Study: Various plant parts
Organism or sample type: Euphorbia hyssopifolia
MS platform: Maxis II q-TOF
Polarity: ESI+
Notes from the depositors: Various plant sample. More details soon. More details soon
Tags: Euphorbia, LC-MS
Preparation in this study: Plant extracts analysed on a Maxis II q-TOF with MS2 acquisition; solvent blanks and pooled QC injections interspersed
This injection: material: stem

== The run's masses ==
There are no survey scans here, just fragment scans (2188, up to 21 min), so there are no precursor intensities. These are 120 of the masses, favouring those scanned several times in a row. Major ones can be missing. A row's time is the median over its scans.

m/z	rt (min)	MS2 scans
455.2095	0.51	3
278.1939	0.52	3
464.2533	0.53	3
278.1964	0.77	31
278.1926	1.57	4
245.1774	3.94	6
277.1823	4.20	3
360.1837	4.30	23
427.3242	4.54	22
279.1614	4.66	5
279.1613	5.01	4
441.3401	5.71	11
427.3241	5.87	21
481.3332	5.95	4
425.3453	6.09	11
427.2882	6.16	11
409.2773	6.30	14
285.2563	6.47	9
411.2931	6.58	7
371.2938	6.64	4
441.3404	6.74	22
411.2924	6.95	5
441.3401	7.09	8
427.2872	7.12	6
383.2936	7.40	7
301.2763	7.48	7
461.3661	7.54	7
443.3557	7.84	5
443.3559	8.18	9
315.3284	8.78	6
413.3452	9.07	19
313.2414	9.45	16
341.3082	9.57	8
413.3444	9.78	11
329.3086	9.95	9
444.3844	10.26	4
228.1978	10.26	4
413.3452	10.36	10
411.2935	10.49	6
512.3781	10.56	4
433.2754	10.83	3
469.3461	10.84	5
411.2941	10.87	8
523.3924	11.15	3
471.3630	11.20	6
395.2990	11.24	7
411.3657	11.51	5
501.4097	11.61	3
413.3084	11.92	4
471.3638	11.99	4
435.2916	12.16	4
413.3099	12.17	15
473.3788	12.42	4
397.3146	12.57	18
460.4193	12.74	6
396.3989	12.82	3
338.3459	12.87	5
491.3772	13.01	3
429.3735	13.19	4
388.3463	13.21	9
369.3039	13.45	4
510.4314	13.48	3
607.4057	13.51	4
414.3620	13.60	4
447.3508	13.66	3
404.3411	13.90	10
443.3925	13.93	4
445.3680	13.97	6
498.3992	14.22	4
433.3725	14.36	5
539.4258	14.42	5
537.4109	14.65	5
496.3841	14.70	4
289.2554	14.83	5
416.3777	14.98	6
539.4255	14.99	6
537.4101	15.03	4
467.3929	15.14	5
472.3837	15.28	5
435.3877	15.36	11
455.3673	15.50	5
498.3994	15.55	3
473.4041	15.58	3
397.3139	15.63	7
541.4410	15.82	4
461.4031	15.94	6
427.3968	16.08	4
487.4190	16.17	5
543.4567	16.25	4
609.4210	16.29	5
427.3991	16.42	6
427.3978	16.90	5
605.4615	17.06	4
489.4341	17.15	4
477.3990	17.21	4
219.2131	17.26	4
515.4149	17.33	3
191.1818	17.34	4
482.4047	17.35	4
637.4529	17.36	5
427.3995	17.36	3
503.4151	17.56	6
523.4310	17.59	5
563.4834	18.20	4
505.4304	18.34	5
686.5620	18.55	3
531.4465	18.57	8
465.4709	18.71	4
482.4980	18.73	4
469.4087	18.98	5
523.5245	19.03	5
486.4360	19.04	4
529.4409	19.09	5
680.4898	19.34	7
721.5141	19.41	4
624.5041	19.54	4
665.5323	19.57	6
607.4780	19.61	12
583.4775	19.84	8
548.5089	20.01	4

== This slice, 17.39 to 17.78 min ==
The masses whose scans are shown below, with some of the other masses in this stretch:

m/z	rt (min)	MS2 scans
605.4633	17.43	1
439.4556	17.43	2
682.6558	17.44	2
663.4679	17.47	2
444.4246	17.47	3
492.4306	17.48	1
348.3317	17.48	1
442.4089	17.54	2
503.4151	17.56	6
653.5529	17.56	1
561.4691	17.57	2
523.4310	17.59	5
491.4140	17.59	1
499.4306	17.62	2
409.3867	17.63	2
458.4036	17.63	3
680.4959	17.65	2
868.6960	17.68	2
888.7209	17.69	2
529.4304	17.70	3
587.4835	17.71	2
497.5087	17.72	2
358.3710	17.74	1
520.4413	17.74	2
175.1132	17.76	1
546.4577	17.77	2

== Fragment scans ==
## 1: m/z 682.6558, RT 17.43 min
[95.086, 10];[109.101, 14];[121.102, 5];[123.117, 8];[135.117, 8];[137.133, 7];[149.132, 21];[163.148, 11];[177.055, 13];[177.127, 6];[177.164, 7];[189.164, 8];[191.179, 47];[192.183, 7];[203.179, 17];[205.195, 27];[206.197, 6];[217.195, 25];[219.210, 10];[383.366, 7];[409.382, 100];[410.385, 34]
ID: Likely formula C46H80O2 ([M+NH4]+, ion C46H84NO2+). Confidence 0.93.
Annotated peaks: 95.086 C7H11+; 109.101 C8H13+; 135.117 C10H15+; 137.133 C10H17+; 163.148 C12H19+; 177.127 C12H17O+; 177.164 C13H21+; 189.164 C14H21+; 191.179 C14H23+; 203.179 C15H23+; 205.195 C15H25+; 217.195 C16H25+; 219.210 C16H27+; 383.366 C28H47+; 409.382 C30H49+

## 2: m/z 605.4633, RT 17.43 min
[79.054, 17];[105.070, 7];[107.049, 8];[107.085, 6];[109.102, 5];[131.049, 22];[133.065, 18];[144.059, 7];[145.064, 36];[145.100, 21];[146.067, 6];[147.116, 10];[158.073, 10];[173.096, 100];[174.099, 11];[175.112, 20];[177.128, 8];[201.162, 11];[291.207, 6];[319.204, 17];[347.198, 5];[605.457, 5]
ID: Best ion formula, uncertain: C40H61O4+. Confidence 0.61.
Annotated peaks: 79.054 C6H7+; 105.070 C8H9+; 107.049 C7H7O+; 107.085 C8H11+; 109.102 C8H13+; 131.049 C9H7O+; 133.065 C9H9O+; 145.064 C10H9O+; 145.100 C11H13+; 173.096 C12H13O+; 175.112 C12H15O+; 177.128 C12H17O+; 201.162 C15H21+; 319.204 C23H27O+; 347.198 C24H27O2+; 605.457 C40H61O4+ precursor

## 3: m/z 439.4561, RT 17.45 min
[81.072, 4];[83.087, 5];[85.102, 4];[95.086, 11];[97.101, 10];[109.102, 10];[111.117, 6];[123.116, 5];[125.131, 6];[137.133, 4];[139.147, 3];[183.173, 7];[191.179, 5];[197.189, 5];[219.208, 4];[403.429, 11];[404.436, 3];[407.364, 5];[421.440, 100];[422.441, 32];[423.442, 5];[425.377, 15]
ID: Likely formula C29H58O2 ([M+H]+, ion C29H59O2+). Confidence 0.97.
Annotated peaks: 83.087 C6H11+; 95.086 C7H11+; 97.101 C7H13+; 109.102 C8H13+; 111.117 C8H15+; 125.131 C9H17+; 137.133 C10H17+; 183.173 C12H23O+; 191.179 C14H23+; 197.189 C13H25O+; 403.429 C29H55+ loss of 2 H2O; 421.440 C29H57O+ loss of H2O

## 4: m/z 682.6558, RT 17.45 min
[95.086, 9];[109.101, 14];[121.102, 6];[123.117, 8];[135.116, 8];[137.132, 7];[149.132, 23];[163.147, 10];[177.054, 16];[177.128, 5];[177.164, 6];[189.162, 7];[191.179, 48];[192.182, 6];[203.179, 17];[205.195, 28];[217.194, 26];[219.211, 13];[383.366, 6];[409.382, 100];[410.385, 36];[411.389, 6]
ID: Likely formula C46H80O2 ([M+NH4]+, ion C46H84NO2+). Confidence 0.93.
Annotated peaks: 95.086 C7H11+; 109.101 C8H13+; 135.116 C10H15+; 137.132 C10H17+; 163.147 C12H19+; 177.128 C12H17O+; 177.164 C13H21+; 189.162 C14H21+; 191.179 C14H23+; 203.179 C15H23+; 205.195 C15H25+; 217.194 C16H25+; 219.211 C16H27+; 383.366 C28H47+; 409.382 C30H49+

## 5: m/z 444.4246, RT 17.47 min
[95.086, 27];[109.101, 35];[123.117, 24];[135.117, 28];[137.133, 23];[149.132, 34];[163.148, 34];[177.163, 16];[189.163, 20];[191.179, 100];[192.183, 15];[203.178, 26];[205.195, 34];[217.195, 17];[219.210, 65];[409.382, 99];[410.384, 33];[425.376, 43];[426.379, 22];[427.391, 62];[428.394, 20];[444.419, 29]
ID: Likely formula C30H50O ([M+NH4]+, ion C30H54NO+). This scan alone may not settle the call. Confidence 0.80.
Annotated peaks: 95.086 C7H11+; 109.101 C8H13+; 135.117 C10H15+; 137.133 C10H17+; 163.148 C12H19+; 177.163 C13H21+; 189.163 C14H21+; 191.179 C14H23+; 203.178 C15H23+; 205.195 C15H25+; 217.195 C16H25+; 219.210 C16H27+; 409.382 C30H49+ loss of H2O + NH3; 427.391 C30H51O+ loss of NH3; 444.419 C30H54NO+ precursor

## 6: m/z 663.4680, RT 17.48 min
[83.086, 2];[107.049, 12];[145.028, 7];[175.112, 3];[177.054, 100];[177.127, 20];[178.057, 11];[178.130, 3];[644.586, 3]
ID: The ion is C42H63O6+. Confidence 0.95.
Annotated peaks: 107.049 C7H7O+; 145.028 C9H5O2+; 177.054 C10H9O3+; 177.127 C12H17O+

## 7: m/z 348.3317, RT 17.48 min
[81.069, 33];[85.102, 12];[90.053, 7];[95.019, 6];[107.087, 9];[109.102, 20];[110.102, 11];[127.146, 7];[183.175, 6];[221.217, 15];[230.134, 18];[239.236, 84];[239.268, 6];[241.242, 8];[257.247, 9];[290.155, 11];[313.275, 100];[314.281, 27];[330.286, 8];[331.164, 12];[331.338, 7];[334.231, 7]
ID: Small ions: 127.146 C9H19+, 107.087 C8H11+, 90.053 C3H8NO2+, 85.102 C6H13+.

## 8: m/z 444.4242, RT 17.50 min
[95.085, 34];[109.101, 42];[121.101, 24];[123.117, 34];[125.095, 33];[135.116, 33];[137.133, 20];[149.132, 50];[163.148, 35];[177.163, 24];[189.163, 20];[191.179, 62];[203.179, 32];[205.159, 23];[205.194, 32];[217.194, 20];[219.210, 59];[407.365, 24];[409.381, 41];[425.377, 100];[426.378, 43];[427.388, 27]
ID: Likely formula C30H50O ([M+NH4]+, ion C30H54NO+). Confidence 0.76.
Annotated peaks: 95.085 C7H11+; 109.101 C8H13+; 125.095 C8H13O+; 135.116 C10H15+; 137.133 C10H17+; 163.148 C12H19+; 177.163 C13H21+; 189.163 C14H21+; 191.179 C14H23+; 203.179 C15H23+; 205.159 C14H21O+; 205.194 C15H25+; 217.194 C16H25+; 219.210 C16H27+; 409.381 C30H49+ loss of H2O + NH3; 427.388 C30H51O+ loss of NH3

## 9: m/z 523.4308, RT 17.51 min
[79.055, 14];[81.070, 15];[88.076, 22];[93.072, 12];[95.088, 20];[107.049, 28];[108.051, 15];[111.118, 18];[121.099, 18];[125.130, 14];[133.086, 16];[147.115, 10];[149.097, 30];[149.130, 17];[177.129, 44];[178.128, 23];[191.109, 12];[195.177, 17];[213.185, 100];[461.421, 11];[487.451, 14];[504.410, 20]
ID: Precursor loses HCl to 487.451. Small ions: 111.118 C8H15+, 93.072 C7H9+, 88.076 C4H10NO+.

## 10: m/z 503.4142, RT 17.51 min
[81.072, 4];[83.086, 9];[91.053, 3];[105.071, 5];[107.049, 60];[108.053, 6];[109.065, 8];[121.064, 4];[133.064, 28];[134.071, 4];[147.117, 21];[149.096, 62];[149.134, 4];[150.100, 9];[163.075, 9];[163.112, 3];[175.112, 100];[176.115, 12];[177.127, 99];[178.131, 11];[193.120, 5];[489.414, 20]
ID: Best ion formula, uncertain: C32H55O4+. Confidence 0.64.
Annotated peaks: 83.086 C6H11+; 105.071 C8H9+; 107.049 C7H7O+; 109.065 C7H9O+; 121.064 C8H9O+; 133.064 C9H9O+; 149.096 C10H13O+; 163.075 C10H11O2+; 175.112 C12H15O+; 177.127 C12H17O+

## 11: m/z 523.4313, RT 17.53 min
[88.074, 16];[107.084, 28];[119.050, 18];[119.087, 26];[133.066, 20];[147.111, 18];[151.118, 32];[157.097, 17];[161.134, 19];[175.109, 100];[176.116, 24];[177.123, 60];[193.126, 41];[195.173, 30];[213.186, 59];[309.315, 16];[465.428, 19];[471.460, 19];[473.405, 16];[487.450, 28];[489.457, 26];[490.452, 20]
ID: Small ions: 88.074 C4H10NO+.

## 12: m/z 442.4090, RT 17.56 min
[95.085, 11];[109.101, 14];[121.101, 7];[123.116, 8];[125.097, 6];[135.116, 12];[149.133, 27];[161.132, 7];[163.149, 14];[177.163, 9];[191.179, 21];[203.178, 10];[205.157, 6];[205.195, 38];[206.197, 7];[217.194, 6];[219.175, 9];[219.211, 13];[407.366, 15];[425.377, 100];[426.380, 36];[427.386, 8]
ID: Likely formula C30H48O ([M+NH4]+, ion C30H52NO+). This scan alone may not settle the call. Confidence 0.90.
Annotated peaks: 95.085 C7H11+; 109.101 C8H13+; 125.097 C8H13O+; 135.116 C10H15+; 161.132 C12H17+; 163.149 C12H19+; 177.163 C13H21+; 191.179 C14H23+; 203.178 C15H23+; 205.157 C14H21O+; 205.195 C15H25+; 217.194 C16H25+; 219.175 C15H23O+; 219.211 C16H27+; 407.366 C30H47+ loss of H2O + NH3; 425.377 C30H49O+ loss of NH3

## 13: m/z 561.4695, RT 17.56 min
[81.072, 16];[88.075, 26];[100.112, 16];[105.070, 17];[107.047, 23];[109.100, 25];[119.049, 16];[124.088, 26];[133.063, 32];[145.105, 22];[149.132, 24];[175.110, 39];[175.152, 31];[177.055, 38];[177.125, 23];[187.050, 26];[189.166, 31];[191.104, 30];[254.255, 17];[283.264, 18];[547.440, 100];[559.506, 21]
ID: Small ions: 100.112 C6H14N+, 88.075 C4H10NO+.

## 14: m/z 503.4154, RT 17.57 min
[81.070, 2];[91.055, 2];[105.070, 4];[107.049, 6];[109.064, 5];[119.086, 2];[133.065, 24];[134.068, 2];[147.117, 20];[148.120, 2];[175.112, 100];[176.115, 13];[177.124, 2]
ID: Ranked ion formulas (unconfirmed): C26H55N4O5+ 0.09.

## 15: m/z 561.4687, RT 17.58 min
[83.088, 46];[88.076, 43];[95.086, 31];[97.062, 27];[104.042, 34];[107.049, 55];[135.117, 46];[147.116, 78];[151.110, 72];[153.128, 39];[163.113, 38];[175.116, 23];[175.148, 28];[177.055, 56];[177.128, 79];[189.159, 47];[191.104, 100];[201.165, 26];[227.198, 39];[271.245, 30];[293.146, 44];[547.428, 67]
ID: Small ions: 95.086 C7H11+, 88.076 C4H10NO+.

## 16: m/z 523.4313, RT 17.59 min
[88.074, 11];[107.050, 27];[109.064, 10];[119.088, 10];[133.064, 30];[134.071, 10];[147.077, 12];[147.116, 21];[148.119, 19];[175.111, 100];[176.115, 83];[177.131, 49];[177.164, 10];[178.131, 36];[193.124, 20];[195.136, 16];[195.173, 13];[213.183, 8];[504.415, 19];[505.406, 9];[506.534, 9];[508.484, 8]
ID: Small ions: 88.074 C4H10NO+.

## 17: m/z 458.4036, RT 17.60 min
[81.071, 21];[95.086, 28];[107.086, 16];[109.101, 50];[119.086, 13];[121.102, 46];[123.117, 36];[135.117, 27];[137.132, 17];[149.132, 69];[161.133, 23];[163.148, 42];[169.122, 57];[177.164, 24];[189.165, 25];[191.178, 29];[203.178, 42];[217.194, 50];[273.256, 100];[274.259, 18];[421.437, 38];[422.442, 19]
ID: Likely formula C30H48O2 ([M+NH4]+, ion C30H52NO2+). Confidence 0.93.
Annotated peaks: 81.071 C6H9+; 95.086 C7H11+; 107.086 C8H11+; 109.101 C8H13+; 119.086 C9H11+; 135.117 C10H15+; 137.132 C10H17+; 161.133 C12H17+; 163.148 C12H19+; 169.122 C10H17O2+; 177.164 C13H21+; 189.165 C14H21+; 191.178 C14H23+; 203.178 C15H23+; 217.194 C16H25+; 273.256 C20H33+

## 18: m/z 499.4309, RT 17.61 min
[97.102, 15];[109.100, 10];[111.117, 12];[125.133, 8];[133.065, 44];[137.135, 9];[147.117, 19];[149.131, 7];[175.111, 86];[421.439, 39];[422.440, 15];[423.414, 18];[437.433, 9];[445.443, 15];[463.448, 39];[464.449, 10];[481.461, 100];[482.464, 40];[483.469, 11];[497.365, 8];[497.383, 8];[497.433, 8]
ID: Small ions: 125.133 C9H17+, 111.117 C8H15+, 97.102 C7H13+.

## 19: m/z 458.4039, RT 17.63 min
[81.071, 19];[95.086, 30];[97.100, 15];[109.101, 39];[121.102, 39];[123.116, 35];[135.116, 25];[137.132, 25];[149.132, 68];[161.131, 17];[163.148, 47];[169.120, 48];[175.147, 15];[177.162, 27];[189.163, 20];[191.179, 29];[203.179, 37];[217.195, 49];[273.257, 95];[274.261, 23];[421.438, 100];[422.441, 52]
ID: Likely formula C30H48O2 ([M+NH4]+, ion C30H52NO2+). Confidence 0.93.
Annotated peaks: 81.071 C6H9+; 95.086 C7H11+; 97.100 C7H13+; 109.101 C8H13+; 135.116 C10H15+; 137.132 C10H17+; 161.131 C12H17+; 163.148 C12H19+; 175.147 C13H19+; 177.162 C13H21+; 189.163 C14H21+; 191.179 C14H23+; 203.179 C15H23+; 217.195 C16H25+; 273.257 C20H33+

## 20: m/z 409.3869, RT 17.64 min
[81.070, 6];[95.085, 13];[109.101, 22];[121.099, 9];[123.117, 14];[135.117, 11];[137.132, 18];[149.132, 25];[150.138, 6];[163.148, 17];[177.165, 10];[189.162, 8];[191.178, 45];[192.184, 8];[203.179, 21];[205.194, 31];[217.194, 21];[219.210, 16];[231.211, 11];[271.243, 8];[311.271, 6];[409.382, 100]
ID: Possibly a dimer of the ion at 205.194. Ranked ion formulas (unconfirmed): C27H53S+ 0.39; C30H49+ 0.35.

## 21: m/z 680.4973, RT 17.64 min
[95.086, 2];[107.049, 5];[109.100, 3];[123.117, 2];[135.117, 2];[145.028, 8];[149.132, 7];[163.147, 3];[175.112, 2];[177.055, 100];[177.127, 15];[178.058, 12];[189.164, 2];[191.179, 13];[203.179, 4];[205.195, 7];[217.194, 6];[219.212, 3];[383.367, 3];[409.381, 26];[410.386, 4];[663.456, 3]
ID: Likely formula C42H62O6 ([M+NH4]+, ion C42H66NO6+). Confidence 0.94.
Annotated peaks: 107.049 C7H7O+; 145.028 C9H5O2+; 177.055 C10H9O3+; 177.127 C12H17O+; 191.179 C14H23+; 205.195 C15H25+; 217.194 C16H25+; 409.381 C30H49+

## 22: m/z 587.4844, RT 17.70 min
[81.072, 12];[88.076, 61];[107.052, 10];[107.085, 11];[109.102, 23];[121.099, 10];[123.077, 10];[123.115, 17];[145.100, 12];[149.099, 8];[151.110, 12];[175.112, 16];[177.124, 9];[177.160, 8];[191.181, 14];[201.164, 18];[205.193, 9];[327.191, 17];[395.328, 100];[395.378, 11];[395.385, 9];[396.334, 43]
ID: Small ions: 109.102 C8H13+, 88.076 C4H10NO+.

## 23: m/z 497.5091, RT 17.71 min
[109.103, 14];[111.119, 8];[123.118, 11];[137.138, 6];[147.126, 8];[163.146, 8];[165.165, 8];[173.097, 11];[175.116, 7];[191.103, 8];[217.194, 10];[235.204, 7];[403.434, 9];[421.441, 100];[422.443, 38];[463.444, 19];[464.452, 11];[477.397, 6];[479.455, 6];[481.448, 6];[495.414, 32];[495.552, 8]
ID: Small ions: 165.165 C12H21+.

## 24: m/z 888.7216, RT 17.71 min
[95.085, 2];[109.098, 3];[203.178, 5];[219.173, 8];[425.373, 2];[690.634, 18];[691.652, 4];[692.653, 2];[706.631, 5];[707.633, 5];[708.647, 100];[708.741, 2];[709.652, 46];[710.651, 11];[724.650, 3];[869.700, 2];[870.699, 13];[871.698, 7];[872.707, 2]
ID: Likely the lipid HexCer 44:1;O5 (C50H97NO11, [M+H]+). Confidence 0.78.
Annotated peaks: 203.178 C15H23+; 219.173 C15H23O+; 690.634 C44H84NO4+; 706.631 C44H84NO5+; 707.633 C48H83O3+; 708.647 C44H86NO5+; 710.651 C47H84NO3+; 870.699 C50H96NO10+ loss of H2O

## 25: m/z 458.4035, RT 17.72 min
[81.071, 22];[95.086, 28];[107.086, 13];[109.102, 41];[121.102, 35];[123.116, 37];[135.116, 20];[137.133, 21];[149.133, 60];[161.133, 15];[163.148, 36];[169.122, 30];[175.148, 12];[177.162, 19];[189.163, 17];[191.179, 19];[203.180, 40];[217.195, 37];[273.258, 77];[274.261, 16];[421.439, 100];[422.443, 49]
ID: Likely formula C30H48O2 ([M+NH4]+, ion C30H52NO2+). Confidence 0.93. Class: Prenol lipids.
Annotated peaks: 81.071 C6H9+; 95.086 C7H11+; 107.086 C8H11+; 109.102 C8H13+; 135.116 C10H15+; 137.133 C10H17+; 161.133 C12H17+; 163.148 C12H19+; 169.122 C10H17O2+; 175.148 C13H19+; 177.162 C13H21+; 189.163 C14H21+; 191.179 C14H23+; 203.180 C15H23+; 217.195 C16H25+; 273.258 C20H33+

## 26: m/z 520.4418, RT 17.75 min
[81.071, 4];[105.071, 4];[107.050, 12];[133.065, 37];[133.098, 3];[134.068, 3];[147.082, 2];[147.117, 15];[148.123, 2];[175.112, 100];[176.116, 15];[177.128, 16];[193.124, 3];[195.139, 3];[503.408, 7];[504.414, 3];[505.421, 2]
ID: Likely formula C32H54O4 ([M+NH4]+, ion C32H58NO4+). Confidence 0.80.
Annotated peaks: 107.050 C7H7O+; 133.065 C9H9O+; 175.112 C12H15O+; 177.128 C12H17O+; 503.408 C32H55O4+ loss of NH3

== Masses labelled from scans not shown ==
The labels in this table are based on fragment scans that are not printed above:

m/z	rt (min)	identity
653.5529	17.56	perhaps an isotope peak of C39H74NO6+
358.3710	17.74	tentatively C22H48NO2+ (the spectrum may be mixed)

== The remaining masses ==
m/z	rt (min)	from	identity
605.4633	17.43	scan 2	tentatively C40H61O4+
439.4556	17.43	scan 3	probably C29H58O2 [M+H]+
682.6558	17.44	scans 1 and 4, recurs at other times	probably C46H80O2 [M+NH4]+ (perhaps background, or a peak's tail)
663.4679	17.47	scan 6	C42H63O6+
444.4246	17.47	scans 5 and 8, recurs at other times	probably C30H50O [M+NH4]+ (perhaps background, or a peak's tail)
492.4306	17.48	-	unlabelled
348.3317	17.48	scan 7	unlabelled
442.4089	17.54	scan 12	probably C30H48O [M+NH4]+
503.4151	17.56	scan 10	tentatively C32H55O4+
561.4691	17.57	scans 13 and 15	unlabelled
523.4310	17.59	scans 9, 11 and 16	unlabelled
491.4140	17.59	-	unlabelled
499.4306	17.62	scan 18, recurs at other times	unlabelled (perhaps background, or a peak's tail)
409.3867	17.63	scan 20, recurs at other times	unlabelled (perhaps background, or a peak's tail)
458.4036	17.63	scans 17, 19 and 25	probably C30H48O2 [M+NH4]+
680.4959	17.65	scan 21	probably C42H62O6 [M+NH4]+
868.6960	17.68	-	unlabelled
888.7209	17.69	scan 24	likely HexCer 44:1;O5, C50H97NO11 [M+H]+
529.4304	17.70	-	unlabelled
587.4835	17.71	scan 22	unlabelled
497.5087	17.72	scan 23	unlabelled
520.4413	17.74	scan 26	probably C32H54O4 [M+NH4]+
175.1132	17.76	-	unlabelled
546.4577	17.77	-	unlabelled